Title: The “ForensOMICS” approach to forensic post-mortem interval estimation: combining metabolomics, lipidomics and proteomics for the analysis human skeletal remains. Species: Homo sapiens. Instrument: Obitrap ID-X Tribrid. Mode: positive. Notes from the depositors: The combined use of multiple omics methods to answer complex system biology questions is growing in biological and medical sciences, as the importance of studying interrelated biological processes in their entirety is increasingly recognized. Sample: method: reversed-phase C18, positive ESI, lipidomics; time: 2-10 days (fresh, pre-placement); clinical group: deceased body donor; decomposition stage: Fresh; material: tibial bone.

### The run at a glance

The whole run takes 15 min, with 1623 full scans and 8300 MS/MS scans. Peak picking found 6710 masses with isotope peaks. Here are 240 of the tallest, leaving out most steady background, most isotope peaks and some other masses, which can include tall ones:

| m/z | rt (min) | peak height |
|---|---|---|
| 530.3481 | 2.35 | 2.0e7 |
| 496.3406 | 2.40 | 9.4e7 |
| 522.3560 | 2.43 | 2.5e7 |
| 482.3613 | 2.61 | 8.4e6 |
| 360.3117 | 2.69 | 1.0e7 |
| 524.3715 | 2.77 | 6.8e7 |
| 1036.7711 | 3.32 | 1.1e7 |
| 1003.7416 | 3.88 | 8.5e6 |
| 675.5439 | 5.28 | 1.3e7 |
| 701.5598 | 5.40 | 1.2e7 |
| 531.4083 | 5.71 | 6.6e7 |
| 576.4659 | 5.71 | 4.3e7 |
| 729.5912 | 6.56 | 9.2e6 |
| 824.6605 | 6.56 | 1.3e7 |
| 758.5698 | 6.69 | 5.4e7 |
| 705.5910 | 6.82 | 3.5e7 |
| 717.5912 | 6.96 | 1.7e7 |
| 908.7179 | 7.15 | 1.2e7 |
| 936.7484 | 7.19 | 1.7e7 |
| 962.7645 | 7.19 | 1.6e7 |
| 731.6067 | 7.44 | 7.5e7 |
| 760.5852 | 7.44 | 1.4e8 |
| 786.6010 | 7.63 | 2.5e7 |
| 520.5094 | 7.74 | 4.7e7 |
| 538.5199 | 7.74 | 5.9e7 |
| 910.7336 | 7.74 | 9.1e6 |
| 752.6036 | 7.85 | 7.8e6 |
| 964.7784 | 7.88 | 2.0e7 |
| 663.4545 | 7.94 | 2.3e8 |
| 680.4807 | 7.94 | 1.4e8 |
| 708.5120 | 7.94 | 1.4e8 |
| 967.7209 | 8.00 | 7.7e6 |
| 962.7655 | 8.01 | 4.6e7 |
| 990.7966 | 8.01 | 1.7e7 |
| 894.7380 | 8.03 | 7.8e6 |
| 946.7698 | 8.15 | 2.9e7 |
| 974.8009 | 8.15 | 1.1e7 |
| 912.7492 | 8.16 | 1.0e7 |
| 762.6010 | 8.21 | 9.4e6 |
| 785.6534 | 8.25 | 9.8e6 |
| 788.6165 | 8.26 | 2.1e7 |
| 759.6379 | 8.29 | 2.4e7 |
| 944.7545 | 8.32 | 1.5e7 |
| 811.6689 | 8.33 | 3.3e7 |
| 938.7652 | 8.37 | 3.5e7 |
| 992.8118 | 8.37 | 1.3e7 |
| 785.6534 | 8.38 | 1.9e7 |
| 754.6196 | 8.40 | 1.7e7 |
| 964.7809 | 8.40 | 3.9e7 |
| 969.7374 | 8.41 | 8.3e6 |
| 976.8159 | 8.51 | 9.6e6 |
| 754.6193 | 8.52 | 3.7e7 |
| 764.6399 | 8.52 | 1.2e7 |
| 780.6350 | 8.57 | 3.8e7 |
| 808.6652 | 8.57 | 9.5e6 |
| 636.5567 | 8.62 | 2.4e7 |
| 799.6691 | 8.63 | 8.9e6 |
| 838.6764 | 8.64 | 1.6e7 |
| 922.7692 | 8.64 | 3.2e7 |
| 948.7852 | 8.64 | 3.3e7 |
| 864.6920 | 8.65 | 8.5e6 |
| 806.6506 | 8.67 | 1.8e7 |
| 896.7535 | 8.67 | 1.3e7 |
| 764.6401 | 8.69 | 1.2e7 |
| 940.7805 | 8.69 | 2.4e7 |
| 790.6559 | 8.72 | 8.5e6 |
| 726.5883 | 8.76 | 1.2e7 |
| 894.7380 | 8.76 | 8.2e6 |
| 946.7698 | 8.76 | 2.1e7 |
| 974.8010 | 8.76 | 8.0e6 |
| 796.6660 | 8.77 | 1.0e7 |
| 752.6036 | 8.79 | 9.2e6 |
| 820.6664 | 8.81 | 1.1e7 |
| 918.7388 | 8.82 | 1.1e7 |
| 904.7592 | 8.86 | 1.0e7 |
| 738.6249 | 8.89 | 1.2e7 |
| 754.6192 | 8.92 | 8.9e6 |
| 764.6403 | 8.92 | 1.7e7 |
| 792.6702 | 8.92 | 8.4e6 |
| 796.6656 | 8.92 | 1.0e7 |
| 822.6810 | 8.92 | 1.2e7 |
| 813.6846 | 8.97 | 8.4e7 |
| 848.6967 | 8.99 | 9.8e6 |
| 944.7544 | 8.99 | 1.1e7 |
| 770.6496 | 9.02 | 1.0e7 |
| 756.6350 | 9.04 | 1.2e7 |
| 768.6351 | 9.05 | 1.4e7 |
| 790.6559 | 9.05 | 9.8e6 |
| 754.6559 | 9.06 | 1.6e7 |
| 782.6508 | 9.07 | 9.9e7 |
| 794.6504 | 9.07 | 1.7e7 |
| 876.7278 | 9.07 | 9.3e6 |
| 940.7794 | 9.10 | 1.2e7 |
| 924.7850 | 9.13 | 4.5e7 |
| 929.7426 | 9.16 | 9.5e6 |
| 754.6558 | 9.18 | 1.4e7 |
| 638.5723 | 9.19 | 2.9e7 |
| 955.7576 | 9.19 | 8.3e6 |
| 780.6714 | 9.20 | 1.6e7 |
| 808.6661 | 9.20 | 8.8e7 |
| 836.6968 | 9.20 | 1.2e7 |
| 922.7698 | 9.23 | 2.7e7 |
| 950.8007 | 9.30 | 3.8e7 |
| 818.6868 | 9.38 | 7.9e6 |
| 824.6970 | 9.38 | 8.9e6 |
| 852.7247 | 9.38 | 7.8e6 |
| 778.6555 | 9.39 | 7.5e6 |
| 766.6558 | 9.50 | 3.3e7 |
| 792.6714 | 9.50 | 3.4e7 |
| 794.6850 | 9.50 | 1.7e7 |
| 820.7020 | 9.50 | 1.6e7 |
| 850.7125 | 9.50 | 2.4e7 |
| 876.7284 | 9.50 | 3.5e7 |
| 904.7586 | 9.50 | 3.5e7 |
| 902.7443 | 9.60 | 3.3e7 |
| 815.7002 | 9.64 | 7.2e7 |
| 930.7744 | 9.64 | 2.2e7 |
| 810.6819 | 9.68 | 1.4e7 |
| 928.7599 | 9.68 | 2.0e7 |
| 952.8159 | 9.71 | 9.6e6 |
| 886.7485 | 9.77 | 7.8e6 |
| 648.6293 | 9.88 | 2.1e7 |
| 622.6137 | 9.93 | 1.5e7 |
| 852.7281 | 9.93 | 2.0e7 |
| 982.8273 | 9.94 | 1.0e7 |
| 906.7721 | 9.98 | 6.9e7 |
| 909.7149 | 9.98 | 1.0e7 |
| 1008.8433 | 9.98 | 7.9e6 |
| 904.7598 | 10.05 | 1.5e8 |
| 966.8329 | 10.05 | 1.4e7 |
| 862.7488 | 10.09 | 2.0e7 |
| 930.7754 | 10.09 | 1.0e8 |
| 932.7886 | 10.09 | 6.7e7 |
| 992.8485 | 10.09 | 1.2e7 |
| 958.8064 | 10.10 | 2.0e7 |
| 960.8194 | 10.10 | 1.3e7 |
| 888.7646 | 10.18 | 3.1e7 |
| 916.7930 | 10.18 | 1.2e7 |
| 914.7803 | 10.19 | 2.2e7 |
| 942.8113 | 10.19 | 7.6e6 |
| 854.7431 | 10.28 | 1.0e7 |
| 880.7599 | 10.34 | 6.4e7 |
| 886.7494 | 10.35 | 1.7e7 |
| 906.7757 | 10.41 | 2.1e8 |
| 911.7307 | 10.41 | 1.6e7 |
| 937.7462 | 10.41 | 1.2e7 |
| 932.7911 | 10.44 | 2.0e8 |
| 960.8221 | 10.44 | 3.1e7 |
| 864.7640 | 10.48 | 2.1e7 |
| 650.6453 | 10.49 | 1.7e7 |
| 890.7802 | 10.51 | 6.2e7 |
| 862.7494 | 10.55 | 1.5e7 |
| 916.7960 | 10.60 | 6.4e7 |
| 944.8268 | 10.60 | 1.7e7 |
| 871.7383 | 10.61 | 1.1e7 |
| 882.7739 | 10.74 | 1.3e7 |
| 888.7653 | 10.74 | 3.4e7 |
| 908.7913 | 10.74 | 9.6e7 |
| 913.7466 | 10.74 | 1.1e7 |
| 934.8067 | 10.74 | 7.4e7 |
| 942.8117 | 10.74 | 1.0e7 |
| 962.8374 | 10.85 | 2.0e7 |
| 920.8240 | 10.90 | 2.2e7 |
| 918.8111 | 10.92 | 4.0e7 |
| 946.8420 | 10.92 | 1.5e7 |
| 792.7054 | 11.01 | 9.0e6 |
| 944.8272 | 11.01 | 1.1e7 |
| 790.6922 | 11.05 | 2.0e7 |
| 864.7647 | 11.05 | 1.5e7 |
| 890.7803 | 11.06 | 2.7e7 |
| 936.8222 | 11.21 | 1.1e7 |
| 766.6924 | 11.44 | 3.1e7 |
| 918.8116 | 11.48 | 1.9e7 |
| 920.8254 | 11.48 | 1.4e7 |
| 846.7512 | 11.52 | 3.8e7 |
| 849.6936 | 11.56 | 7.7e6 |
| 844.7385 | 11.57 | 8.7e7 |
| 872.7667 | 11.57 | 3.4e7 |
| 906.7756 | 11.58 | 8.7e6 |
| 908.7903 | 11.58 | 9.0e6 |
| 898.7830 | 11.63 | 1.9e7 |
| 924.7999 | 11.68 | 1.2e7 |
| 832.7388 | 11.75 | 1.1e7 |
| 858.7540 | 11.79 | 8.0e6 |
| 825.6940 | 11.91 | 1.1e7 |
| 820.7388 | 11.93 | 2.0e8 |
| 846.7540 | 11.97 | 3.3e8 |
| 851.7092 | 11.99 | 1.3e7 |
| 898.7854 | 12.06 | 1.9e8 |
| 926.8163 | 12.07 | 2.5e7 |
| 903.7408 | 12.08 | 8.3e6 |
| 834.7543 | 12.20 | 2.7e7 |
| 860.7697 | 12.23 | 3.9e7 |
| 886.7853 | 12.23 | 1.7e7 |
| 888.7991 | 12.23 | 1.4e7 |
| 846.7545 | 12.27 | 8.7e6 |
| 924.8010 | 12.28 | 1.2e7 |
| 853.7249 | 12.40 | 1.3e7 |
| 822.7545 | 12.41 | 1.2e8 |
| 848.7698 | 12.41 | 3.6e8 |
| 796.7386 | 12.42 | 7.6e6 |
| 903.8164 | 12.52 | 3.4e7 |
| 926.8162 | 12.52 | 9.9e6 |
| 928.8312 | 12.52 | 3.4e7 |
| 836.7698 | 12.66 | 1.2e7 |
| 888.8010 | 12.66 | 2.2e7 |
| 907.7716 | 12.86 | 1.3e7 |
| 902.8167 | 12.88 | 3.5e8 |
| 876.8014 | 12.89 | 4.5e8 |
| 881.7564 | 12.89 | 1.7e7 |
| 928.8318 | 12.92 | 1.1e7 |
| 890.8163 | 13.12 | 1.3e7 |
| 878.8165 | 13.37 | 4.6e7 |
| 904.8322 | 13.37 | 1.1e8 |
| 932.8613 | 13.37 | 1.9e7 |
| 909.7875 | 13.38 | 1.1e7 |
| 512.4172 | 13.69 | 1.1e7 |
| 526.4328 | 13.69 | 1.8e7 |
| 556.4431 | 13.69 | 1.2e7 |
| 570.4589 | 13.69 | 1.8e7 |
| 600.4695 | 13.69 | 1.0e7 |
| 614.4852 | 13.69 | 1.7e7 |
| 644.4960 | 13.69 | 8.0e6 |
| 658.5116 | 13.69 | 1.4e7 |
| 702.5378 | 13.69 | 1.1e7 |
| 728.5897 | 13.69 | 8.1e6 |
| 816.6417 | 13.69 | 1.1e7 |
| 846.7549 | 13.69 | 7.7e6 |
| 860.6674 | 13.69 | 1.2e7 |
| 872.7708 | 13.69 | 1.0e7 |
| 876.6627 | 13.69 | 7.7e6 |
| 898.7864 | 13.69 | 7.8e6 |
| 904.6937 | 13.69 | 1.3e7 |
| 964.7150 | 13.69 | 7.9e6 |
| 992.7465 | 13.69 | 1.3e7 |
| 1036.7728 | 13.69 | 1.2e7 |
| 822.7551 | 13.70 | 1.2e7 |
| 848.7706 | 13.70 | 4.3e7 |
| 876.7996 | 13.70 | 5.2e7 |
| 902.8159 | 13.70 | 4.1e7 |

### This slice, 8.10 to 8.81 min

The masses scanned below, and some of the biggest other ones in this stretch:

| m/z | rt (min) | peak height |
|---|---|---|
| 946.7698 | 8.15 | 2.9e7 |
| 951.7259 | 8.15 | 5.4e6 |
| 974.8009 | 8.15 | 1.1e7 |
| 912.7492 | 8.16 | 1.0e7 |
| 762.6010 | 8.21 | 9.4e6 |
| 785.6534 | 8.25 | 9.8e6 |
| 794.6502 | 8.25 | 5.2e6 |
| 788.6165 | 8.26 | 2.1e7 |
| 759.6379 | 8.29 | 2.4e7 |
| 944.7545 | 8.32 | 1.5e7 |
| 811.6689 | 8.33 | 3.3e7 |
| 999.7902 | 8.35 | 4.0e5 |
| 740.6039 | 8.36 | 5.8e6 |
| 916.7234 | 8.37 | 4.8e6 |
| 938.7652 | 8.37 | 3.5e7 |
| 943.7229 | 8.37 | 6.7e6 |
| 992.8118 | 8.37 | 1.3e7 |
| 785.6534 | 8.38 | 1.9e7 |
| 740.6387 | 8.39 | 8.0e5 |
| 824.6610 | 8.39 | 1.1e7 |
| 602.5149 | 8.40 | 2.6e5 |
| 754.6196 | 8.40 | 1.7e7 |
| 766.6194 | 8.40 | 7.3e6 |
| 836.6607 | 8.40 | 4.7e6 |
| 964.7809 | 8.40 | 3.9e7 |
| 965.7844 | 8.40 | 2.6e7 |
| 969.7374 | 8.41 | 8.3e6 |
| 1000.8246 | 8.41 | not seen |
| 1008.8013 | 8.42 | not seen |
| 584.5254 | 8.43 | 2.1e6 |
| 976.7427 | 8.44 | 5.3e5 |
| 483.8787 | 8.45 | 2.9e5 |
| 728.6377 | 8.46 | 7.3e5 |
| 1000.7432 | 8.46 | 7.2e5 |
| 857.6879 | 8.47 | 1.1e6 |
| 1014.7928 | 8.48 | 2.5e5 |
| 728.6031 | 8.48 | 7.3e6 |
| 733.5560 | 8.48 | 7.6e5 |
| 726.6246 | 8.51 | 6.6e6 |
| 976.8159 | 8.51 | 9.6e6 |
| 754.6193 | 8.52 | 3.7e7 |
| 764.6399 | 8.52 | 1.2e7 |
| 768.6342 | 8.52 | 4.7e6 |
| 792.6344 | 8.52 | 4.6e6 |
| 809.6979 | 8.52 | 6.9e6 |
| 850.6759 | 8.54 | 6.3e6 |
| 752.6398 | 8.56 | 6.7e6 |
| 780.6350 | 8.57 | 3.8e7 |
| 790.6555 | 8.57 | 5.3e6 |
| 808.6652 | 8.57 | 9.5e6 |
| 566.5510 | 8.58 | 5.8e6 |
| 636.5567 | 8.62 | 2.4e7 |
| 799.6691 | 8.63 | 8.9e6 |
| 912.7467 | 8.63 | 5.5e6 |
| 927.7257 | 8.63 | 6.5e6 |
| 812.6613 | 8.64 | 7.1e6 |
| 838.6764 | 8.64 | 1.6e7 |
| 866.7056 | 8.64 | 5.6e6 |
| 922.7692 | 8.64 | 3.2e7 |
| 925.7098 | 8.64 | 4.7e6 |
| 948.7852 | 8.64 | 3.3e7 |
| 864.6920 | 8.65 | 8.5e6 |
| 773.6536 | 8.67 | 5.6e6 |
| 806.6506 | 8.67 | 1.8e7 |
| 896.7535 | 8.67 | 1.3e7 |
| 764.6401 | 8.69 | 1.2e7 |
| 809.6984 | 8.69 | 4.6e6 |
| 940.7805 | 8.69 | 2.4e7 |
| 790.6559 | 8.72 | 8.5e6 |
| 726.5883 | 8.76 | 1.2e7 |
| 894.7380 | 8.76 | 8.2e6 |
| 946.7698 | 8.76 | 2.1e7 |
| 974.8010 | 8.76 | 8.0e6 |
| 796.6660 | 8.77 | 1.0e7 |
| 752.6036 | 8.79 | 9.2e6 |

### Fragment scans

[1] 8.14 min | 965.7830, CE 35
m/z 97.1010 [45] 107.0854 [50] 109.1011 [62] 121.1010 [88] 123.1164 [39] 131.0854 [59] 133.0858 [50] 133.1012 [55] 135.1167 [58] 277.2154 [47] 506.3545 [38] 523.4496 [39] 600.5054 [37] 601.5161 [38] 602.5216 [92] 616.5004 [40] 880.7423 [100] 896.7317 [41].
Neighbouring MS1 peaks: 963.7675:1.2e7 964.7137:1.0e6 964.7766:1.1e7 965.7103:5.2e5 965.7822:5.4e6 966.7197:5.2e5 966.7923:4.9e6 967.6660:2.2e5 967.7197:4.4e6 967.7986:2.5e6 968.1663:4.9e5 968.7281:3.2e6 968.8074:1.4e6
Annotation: Fragments with one fitting formula: 135.1167 C10H15+, 131.0854 C10H11+, 123.1164 C9H15+, 109.1011 C8H13+, 107.0854 C8H11+, 97.1010 C7H13+. No formula scored well. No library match.

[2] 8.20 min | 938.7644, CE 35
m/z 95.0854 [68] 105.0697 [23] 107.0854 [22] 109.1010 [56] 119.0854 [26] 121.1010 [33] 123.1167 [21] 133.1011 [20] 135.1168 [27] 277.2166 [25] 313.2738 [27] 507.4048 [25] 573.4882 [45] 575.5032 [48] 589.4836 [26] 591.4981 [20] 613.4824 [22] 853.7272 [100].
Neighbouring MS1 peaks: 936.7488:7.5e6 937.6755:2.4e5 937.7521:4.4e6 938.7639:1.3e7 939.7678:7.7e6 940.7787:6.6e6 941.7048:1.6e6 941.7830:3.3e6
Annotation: Tentative composition C55H104NO10+. Another ion of the same compound would help confirm this.
Peak assignments: 95.0854 C7H11+; 105.0697 C8H9+; 107.0854 C8H11+; 109.1010 C8H13+; 119.0854 C9H11+; 123.1167 C9H15+; 135.1168 C10H15+; 277.2166 C18H29O2+; 313.2738 C19H37O3+; 507.4048 C31H55O5+; 573.4882 C37H65O4+; 575.5032 C37H67O4+; 589.4836 C37H65O5+; 591.4981 C37H67O5+

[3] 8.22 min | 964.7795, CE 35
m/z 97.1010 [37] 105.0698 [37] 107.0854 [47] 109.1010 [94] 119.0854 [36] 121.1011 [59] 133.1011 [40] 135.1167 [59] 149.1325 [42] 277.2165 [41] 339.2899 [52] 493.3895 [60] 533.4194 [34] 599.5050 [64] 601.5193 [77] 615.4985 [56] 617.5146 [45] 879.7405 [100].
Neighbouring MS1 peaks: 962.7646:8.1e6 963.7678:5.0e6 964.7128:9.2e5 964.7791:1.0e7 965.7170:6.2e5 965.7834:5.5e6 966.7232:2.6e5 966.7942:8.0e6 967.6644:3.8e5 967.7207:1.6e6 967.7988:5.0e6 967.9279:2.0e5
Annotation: Fragments with one fitting formula: 149.1325 C11H17+, 135.1167 C10H15+, 119.0854 C9H11+, 109.1010 C8H13+, 107.0854 C8H11+, 105.0698 C8H9+, 97.1010 C7H13+. No formula scored well. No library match.

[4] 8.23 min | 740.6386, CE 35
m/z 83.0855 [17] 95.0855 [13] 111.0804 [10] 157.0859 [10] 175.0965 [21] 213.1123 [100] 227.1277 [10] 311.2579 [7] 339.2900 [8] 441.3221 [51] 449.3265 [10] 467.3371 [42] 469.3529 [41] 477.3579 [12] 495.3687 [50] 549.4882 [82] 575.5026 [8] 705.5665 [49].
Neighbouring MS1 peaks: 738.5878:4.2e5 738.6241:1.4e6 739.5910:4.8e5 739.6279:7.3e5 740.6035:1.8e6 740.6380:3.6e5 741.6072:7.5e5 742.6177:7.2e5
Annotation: The ion is C44H86NO7+. Class: Glycerolipids. A better scan would help confirm this. The spectrum may be mixed.
Peak assignments: 83.0855 C6H11+; 95.0855 C7H11+; 111.0804 C7H11O+; 157.0859 C8H13O3+; 175.0965 C8H15O4+; 213.1123 C11H17O4+; 227.1277 C12H19O4+; 311.2579 C19H35O3+; 339.2900 C21H39O3+; 441.3221 C25H45O6+; 469.3529 C27H49O6+; 549.4882 C35H65O4+

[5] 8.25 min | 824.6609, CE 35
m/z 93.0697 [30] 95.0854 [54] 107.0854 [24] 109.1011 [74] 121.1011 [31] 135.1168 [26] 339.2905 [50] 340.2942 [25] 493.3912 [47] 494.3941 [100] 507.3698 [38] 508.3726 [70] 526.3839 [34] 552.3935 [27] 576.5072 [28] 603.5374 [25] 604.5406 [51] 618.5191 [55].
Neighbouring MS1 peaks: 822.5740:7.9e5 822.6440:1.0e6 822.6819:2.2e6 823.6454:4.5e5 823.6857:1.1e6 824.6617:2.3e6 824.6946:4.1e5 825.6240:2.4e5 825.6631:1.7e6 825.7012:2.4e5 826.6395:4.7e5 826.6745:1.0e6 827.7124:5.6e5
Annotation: Tentative composition C48H90NO9+. Another ion of the same compound would help confirm this.
Peak assignments: 93.0697 C7H9+; 95.0854 C7H11+; 107.0854 C8H11+; 109.1011 C8H13+; 135.1168 C10H15+; 339.2905 C21H39O3+; 494.3941 C30H54O5+•; 507.3698 C30H51O6+; 508.3726 C30H52O6+•; 526.3839 C30H54O7+•; 604.5406 C39H72O4+•; 618.5191 C39H70O5+•

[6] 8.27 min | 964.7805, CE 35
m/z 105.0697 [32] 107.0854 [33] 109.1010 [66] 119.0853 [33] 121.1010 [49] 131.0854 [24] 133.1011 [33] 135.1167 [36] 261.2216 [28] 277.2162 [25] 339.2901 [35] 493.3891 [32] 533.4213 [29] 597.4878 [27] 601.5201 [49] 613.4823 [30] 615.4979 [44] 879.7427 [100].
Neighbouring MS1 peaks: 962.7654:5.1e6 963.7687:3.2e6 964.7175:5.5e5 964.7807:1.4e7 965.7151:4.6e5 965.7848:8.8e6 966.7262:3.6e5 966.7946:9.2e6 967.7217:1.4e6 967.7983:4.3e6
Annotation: Tentative composition C57H106NO10+. Another ion of the same compound would help confirm this.
Peak assignments: 105.0697 C8H9+; 107.0854 C8H11+; 109.1010 C8H13+; 119.0853 C9H11+; 131.0854 C10H11+; 135.1167 C10H15+; 261.2216 C18H29O+; 277.2162 C18H29O2+; 339.2901 C21H39O3+; 493.3891 C30H53O5+; 533.4213 C33H57O5+; 601.5201 C39H69O4+; 615.4979 C39H67O5+

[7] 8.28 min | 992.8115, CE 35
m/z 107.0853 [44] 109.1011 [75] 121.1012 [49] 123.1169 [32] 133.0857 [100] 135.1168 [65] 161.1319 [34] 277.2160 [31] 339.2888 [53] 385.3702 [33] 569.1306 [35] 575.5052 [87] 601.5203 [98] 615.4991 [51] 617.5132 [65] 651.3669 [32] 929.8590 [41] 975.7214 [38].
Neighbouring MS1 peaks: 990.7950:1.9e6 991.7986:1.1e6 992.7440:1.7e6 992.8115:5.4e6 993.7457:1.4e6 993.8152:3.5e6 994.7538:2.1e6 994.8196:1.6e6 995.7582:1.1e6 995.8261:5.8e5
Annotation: Fragments with one fitting formula: 161.1319 C12H17+, 135.1168 C10H15+, 123.1169 C9H15+, 109.1011 C8H13+, 107.0853 C8H11+. No formula scored well. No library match.

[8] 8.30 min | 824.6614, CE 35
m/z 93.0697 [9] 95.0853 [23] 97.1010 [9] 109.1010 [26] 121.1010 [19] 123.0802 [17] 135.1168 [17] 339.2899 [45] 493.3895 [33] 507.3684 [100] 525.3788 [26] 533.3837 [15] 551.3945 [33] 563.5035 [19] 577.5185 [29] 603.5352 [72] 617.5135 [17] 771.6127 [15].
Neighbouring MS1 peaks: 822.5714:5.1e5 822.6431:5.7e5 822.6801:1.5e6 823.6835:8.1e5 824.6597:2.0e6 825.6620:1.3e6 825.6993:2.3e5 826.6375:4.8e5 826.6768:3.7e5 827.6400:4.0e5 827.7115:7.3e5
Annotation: Tentative composition C48H90NO9+.
Peak assignments: 93.0697 C7H9+; 95.0853 C7H11+; 97.1010 C7H13+; 109.1010 C8H13+; 123.0802 C8H11O+; 135.1168 C10H15+; 339.2899 C21H39O3+; 493.3895 C30H53O5+; 507.3684 C30H51O6+; 525.3788 C30H53O7+; 551.3945 C32H55O7+; 563.5035 C36H67O4+; 577.5185 C37H69O4+; 603.5352 C39H71O4+; 617.5135 C39H69O5+; 771.6127 C48H83O7+ loss of 2 H2O + NH3

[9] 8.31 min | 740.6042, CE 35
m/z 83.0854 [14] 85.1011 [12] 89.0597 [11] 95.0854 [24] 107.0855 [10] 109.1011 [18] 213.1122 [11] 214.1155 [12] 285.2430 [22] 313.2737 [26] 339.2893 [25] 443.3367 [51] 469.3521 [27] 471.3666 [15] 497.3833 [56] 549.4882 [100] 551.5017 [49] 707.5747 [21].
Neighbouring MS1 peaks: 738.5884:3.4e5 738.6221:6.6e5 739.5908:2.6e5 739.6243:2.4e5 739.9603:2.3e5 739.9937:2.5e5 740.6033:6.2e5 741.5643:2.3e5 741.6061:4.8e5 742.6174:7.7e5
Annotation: Tentative composition C43H82NO8+.
Peak assignments: 83.0854 C6H11+; 85.1011 C6H13+; 95.0854 C7H11+; 107.0855 C8H11+; 109.1011 C8H13+; 213.1122 C11H17O4+; 285.2430 C17H33O3+; 313.2737 C19H37O3+; 339.2893 C21H39O3+; 443.3367 C25H47O6+; 469.3521 C27H49O6+; 471.3666 C27H51O6+; 497.3833 C29H53O6+; 549.4882 C35H65O4+; 551.5017 C35H67O4+

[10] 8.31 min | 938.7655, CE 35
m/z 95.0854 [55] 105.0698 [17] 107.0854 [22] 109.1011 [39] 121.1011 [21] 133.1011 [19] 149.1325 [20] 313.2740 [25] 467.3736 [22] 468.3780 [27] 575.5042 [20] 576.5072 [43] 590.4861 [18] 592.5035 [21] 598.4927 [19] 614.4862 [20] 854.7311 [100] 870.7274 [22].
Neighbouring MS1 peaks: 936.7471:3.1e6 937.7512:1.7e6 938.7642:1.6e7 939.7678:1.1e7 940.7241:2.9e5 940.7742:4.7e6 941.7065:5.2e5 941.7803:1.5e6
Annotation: Fragments with one fitting formula: 149.1325 C11H17+, 109.1011 C8H13+, 107.0854 C8H11+, 105.0698 C8H9+, 95.0854 C7H11+. No formula scored well. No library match.

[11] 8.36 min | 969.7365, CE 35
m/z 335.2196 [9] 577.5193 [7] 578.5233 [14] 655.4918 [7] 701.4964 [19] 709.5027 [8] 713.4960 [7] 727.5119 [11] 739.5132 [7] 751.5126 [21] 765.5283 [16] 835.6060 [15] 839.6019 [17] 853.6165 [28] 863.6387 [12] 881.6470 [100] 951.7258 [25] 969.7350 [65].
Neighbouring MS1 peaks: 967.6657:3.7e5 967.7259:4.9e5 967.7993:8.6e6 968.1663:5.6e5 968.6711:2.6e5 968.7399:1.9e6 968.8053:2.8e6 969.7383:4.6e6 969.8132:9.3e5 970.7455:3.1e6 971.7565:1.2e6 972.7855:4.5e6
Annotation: Precursor loses H2O to 951.7258. No formula scored well. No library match.

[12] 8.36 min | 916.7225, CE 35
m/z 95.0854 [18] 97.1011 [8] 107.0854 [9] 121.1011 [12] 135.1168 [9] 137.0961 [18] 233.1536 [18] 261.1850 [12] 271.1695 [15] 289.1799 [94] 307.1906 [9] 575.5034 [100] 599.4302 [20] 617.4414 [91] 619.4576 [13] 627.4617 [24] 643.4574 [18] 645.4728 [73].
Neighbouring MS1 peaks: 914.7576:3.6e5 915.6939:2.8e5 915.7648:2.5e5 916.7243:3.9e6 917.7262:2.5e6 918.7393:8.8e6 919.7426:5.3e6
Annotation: Fragments with one fitting formula: 137.0961 C9H13O+, 135.1168 C10H15+, 107.0854 C8H11+, 97.1011 C7H13+, 95.0854 C7H11+. No formula scored well. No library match.

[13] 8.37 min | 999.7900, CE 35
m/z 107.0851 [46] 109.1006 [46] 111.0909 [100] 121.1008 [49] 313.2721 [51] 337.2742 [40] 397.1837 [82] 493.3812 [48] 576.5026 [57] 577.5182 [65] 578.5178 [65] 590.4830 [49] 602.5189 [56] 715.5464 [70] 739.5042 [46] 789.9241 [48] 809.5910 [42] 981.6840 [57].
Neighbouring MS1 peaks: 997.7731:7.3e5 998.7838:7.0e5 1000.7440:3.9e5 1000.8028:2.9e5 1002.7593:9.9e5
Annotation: Fragments with one fitting formula: 111.0909 C6H11N2+, 109.1006 C8H13+, 107.0851 C8H11+. No formula scored well. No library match.

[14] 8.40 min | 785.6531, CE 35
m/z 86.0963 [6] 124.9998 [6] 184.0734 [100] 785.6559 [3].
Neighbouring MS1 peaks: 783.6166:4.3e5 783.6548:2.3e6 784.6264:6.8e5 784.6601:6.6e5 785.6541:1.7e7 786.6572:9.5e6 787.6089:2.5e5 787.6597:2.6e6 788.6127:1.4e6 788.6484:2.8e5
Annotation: Likely formula C45H89N2O6P ([M+H]+, ion C45H90N2O6P+). Class: Sphingolipids.
Peak assignments: 86.0963 C5H12N+; 124.9998 C2H6O4P+; 184.0734 C5H15NO4P+; 785.6559 C45H90N2O6P+ (precursor)

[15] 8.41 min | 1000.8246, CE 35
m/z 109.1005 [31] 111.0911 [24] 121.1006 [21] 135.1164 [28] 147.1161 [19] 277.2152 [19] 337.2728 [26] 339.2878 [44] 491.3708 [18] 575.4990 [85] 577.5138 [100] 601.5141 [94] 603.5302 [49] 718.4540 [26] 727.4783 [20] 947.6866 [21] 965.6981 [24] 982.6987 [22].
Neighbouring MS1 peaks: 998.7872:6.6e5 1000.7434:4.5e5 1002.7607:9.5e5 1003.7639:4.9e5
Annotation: Fragments with one fitting formula: 147.1161 C11H15+, 135.1164 C10H15+, 111.0911 C6H11N2+, 109.1005 C8H13+. No formula scored well. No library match.

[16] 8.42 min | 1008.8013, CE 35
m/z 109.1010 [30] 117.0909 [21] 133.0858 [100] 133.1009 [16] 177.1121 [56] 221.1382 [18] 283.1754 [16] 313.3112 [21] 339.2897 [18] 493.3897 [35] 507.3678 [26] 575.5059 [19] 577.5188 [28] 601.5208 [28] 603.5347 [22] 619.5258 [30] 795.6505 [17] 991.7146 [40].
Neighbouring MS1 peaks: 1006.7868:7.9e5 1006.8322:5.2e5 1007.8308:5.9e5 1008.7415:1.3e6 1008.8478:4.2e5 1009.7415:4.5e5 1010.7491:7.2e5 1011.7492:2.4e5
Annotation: Fragments with one fitting formula: 117.0909 C6H13O2+, 109.1010 C8H13+. No formula scored well. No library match.

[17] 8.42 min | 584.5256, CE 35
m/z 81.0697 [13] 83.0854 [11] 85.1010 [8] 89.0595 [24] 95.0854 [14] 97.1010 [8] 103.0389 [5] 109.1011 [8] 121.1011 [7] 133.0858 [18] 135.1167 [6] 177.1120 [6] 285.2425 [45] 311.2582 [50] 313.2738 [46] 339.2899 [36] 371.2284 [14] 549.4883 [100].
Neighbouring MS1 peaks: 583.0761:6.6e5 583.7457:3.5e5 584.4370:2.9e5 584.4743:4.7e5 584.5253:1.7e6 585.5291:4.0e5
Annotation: DG 32:1, C35H66O5, [M+NH4]+; diacylglycerol by its class-specific fragments.
Peak assignments: 81.0697 C6H9+; 83.0854 C6H11+; 85.1010 C6H13+; 95.0854 C7H11+; 97.1010 C7H13+; 103.0389 C4H7O3+; 109.1011 C8H13+; 135.1167 C10H15+; 285.2425 C17H33O3+; 311.2582 C19H35O3+; 313.2738 C19H37O3+; 339.2899 C21H39O3+; 549.4883 C35H65O4+ loss of H2O + NH3

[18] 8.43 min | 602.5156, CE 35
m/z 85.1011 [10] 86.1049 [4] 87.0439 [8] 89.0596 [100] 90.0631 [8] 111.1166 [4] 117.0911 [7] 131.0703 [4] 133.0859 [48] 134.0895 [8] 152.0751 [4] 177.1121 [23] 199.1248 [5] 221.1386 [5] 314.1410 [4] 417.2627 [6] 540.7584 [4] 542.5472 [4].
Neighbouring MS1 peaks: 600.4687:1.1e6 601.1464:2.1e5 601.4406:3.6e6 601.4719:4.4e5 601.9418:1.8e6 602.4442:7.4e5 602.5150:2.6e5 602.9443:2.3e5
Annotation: Fragments with one fitting formula: 117.0911 C6H13O2+, 89.0596 C4H9O2+, 87.0439 C4H7O2+, 85.1011 C6H13+. Possible markers: 89.0596 (polyethylene glycol unit). No formula scored well. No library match. The spectrum may be mixed.

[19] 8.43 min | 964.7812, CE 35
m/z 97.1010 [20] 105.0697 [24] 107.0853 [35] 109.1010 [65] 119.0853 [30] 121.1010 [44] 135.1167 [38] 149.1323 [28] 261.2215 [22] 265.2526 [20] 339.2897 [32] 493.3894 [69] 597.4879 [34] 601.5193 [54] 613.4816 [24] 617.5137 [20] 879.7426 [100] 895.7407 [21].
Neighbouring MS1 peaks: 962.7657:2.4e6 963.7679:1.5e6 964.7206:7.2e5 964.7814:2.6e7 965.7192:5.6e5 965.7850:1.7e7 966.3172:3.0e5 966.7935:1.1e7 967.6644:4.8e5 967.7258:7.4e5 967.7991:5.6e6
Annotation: Fragments with one fitting formula: 149.1323 C11H17+, 135.1167 C10H15+, 119.0853 C9H11+, 109.1010 C8H13+, 107.0853 C8H11+, 105.0697 C8H9+, 97.1010 C7H13+. No formula scored well. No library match.

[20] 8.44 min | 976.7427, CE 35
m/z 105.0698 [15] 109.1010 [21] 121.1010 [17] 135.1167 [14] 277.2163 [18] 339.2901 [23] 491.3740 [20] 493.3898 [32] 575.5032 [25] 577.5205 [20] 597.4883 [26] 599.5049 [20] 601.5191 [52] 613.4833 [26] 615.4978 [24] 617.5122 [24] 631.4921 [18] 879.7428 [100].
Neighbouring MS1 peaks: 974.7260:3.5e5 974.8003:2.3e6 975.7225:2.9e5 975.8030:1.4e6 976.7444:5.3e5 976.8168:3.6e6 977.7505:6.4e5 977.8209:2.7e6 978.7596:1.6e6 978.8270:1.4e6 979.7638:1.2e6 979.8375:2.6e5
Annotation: Fragments with one fitting formula: 135.1167 C10H15+, 109.1010 C8H13+, 105.0698 C8H9+. No formula scored well. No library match. The spectrum may be mixed.

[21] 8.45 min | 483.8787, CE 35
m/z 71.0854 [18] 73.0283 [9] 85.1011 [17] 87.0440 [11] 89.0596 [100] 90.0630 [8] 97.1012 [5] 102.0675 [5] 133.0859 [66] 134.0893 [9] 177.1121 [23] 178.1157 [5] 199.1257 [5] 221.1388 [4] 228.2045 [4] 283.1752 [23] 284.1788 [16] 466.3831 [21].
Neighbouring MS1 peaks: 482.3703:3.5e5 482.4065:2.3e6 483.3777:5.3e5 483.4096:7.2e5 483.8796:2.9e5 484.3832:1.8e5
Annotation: Fragments with one fitting formula: 97.1012 C7H13+, 89.0596 C4H9O2+, 87.0440 C4H7O2+, 85.1011 C6H13+, 73.0283 C3H5O2+, 71.0854 C5H11+. Possible markers: 89.0596 (polyethylene glycol unit). No formula scored well. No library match. The spectrum may be mixed.

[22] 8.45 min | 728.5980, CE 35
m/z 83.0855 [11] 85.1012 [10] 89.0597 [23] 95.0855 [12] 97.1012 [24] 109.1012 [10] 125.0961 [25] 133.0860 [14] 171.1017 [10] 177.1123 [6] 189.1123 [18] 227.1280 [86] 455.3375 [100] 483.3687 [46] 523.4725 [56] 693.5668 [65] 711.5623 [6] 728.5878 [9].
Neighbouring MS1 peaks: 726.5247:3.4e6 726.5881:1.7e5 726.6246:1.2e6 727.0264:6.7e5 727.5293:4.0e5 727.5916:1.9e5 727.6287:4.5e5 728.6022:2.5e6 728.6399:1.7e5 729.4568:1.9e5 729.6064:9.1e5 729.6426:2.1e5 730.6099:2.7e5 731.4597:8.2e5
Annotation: Tentative composition C42H82NO8+.
Peak assignments: 83.0855 C6H11+; 85.1012 C6H13+; 95.0855 C7H11+; 97.1012 C7H13+; 109.1012 C8H13+; 125.0961 C8H13O+; 171.1017 C9H15O3+; 189.1123 C9H17O4+; 227.1280 C12H19O4+; 455.3375 C26H47O6+; 483.3687 C28H51O6+; 523.4725 C33H63O4+; 693.5668 C42H77O7+ loss of H2O + NH3

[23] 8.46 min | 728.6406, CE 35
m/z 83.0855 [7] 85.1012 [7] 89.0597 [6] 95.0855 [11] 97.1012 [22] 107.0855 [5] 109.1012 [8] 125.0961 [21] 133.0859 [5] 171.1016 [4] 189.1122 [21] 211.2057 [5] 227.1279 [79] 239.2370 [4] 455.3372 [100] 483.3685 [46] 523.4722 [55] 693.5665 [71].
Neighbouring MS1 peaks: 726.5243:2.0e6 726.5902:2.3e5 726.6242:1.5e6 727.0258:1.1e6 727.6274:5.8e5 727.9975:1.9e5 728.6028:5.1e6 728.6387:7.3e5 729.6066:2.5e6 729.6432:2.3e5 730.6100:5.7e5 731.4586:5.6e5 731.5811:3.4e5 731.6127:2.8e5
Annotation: Tentative composition C43H86NO7+. Some main peaks are unassigned, so the spectrum may be mixed. The spectrum may be mixed.

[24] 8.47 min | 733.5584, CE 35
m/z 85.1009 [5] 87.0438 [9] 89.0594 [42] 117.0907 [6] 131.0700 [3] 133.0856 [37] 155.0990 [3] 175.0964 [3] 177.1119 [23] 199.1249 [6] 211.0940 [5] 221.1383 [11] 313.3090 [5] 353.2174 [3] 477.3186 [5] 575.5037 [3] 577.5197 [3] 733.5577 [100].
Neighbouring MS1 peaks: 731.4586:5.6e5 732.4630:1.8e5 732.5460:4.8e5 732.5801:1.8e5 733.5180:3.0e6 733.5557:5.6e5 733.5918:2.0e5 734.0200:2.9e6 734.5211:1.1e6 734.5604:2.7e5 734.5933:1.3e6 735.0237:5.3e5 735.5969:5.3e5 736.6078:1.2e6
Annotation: Tentative composition C42H78NaO8+. The spectrum may be mixed.
Peak assignments: 85.1009 C6H13+; 87.0438 C4H7O2+; 117.0907 C6H13O2+; 131.0700 C6H11O3+; 175.0964 C8H15O4+; 211.0940 C9H16NaO4+; 313.3090 C20H41O2+; 353.2174 C16H33O8+; 477.3186 C26H46NaO6+; 575.5037 C37H67O4+; 577.5197 C37H69O4+; 733.5577 C42H78NaO8+ (precursor)

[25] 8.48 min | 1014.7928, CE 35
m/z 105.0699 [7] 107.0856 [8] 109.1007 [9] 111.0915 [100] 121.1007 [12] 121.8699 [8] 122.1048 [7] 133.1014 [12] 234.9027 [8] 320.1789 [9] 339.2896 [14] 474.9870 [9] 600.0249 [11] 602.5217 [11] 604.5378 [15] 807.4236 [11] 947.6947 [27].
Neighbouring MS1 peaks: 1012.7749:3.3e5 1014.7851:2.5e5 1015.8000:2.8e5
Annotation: Fragments with one fitting formula: 111.0915 C6H11N2+, 109.1007 C8H13+, 107.0856 C8H11+, 105.0699 C8H9+. No formula scored well. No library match.

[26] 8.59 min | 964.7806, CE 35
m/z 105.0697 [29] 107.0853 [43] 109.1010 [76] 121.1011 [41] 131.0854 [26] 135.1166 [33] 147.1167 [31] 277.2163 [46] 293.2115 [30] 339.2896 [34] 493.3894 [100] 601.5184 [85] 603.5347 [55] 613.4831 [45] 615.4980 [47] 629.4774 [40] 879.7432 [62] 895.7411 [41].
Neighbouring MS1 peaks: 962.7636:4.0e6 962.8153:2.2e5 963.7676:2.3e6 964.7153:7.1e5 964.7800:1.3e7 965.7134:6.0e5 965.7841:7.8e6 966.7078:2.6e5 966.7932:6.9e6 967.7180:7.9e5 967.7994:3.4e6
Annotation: Tentative composition C57H106NO10+. Another ion of the same compound would help confirm this.
Peak assignments: 105.0697 C8H9+; 107.0853 C8H11+; 109.1010 C8H13+; 131.0854 C10H11+; 135.1166 C10H15+; 147.1167 C11H15+; 277.2163 C18H29O2+; 293.2115 C18H29O3+; 339.2896 C21H39O3+; 493.3894 C30H53O5+; 601.5184 C39H69O4+; 603.5347 C39H71O4+; 615.4980 C39H67O5+

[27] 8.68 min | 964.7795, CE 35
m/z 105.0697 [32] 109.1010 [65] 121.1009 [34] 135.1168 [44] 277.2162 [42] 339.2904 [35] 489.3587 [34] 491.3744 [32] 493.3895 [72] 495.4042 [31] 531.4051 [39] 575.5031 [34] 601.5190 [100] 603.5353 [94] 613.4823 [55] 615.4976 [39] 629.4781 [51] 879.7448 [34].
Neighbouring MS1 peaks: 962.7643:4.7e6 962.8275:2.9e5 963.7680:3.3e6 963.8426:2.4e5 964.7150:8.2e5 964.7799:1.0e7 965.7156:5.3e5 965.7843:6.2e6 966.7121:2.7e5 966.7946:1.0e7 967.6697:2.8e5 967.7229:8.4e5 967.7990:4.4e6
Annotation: Fragments with one fitting formula: 135.1168 C10H15+, 109.1010 C8H13+, 105.0697 C8H9+. No formula scored well. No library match.

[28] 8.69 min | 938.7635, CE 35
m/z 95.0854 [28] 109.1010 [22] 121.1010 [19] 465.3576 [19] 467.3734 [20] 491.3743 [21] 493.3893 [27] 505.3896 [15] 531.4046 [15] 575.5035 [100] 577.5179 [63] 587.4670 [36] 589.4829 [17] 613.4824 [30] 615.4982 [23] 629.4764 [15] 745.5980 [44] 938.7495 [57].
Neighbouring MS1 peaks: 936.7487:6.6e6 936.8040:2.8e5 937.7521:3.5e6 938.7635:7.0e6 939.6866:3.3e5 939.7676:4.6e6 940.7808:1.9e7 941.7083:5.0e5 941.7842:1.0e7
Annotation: Fragments with one fitting formula: 109.1010 C8H13+, 95.0854 C7H11+. No formula scored well. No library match.

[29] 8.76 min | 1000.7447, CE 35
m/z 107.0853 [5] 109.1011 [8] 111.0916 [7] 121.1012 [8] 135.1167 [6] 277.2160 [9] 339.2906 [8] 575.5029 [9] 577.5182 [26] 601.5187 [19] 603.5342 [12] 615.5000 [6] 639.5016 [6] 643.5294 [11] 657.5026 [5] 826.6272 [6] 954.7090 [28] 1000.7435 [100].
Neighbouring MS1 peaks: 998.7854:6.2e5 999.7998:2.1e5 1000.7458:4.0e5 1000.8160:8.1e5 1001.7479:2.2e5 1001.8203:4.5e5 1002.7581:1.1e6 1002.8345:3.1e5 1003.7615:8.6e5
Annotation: Fragments with one fitting formula: 135.1167 C10H15+, 111.0916 C6H11N2+, 109.1011 C8H13+, 107.0853 C8H11+. No formula scored well. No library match. The spectrum may be mixed.

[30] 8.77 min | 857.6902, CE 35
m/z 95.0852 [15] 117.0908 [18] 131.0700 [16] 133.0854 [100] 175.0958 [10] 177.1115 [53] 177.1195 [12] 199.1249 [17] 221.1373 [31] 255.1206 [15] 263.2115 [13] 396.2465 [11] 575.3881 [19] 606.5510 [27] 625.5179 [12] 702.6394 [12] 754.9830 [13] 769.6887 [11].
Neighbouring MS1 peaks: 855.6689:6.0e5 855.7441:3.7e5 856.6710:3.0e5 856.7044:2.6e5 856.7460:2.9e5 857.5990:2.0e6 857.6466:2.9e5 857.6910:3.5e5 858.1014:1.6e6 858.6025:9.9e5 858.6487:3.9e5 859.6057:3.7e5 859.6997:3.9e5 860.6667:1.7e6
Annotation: Fragments with one fitting formula: 95.0852 C7H11+. No formula scored well. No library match. The spectrum may be mixed.

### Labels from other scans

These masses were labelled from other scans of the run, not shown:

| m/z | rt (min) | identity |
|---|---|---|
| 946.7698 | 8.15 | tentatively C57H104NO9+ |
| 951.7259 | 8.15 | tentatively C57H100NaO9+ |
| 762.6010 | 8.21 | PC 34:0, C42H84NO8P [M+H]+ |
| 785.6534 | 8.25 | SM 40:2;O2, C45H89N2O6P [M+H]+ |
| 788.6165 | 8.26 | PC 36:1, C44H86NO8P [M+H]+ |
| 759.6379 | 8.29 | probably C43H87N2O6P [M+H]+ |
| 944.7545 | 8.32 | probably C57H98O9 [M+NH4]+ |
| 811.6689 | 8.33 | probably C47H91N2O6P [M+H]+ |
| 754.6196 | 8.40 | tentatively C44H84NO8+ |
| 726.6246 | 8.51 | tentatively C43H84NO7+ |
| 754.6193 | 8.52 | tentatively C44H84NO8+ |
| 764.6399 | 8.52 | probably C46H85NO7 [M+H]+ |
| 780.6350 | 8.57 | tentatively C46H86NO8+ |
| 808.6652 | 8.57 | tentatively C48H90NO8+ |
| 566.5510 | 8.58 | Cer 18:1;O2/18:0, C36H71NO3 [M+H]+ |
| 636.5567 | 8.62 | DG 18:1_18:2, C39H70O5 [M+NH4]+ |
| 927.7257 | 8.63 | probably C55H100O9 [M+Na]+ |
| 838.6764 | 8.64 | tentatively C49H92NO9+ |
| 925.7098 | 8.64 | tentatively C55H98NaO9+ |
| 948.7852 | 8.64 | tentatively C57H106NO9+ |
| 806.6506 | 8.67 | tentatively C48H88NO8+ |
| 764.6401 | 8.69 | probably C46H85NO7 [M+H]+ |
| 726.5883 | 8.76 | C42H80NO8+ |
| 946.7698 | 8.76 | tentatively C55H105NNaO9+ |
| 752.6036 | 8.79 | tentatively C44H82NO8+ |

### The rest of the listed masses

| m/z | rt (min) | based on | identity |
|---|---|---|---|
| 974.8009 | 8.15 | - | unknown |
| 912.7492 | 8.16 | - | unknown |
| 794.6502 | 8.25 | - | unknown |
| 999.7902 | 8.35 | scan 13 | unknown |
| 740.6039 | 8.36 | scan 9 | tentatively C43H82NO8+ |
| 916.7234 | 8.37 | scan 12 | unknown |
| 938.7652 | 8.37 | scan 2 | tentatively C55H104NO10+ |
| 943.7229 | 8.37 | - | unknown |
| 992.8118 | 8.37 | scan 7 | unknown |
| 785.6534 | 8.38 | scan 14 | probably C45H89N2O6P [M+H]+ |
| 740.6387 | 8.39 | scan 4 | probably C44H86NO7+ (the spectrum may be mixed) |
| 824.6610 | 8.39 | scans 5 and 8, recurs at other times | tentatively C48H90NO9+ (perhaps background, or a peak's tail) |
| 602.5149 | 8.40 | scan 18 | unknown |
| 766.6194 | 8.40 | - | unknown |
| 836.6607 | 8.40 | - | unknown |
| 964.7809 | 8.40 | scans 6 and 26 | tentatively C57H106NO10+ |
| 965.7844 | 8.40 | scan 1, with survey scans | probably an isotope peak of 964.7809 |
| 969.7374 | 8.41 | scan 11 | unknown |
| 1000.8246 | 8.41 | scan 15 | unknown |
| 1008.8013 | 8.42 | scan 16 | unknown |
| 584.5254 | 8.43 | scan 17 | DG 32:1, C35H66O5 [M+NH4]+ |
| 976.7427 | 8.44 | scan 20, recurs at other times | unknown (perhaps background, or a peak's tail) |
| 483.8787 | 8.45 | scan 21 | unknown |
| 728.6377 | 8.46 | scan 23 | tentatively C43H86NO7+ (the spectrum may be mixed) |
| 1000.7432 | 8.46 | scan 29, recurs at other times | unknown (perhaps background, or a peak's tail) |
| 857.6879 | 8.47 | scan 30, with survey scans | probably an isotope peak of 856.6849 |
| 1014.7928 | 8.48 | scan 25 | unknown |
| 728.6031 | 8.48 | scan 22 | tentatively C42H82NO8+ |
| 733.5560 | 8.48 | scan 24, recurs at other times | tentatively C42H78NaO8+ (the spectrum may be mixed) (perhaps background, or a peak's tail) |
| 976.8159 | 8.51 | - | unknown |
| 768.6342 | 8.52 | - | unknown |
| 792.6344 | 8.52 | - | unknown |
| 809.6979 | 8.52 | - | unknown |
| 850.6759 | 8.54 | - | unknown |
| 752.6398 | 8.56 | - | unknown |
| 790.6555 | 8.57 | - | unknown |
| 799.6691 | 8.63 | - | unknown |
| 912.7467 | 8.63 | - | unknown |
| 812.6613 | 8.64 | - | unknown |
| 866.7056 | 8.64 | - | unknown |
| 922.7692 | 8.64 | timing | probably [M+NH4]+ of the molecule that gives 927.7257 (C55H100O9) |
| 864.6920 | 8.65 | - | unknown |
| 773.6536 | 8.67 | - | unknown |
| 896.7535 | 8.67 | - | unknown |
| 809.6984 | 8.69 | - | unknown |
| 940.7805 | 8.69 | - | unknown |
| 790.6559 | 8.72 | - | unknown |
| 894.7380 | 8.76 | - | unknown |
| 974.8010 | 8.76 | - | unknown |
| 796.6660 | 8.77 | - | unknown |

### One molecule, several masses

- At 8.63 min, 2 masses probably come from one molecule, C55H100O9: 927.7257 [M+Na]+ and 922.7692 [M+NH4]+.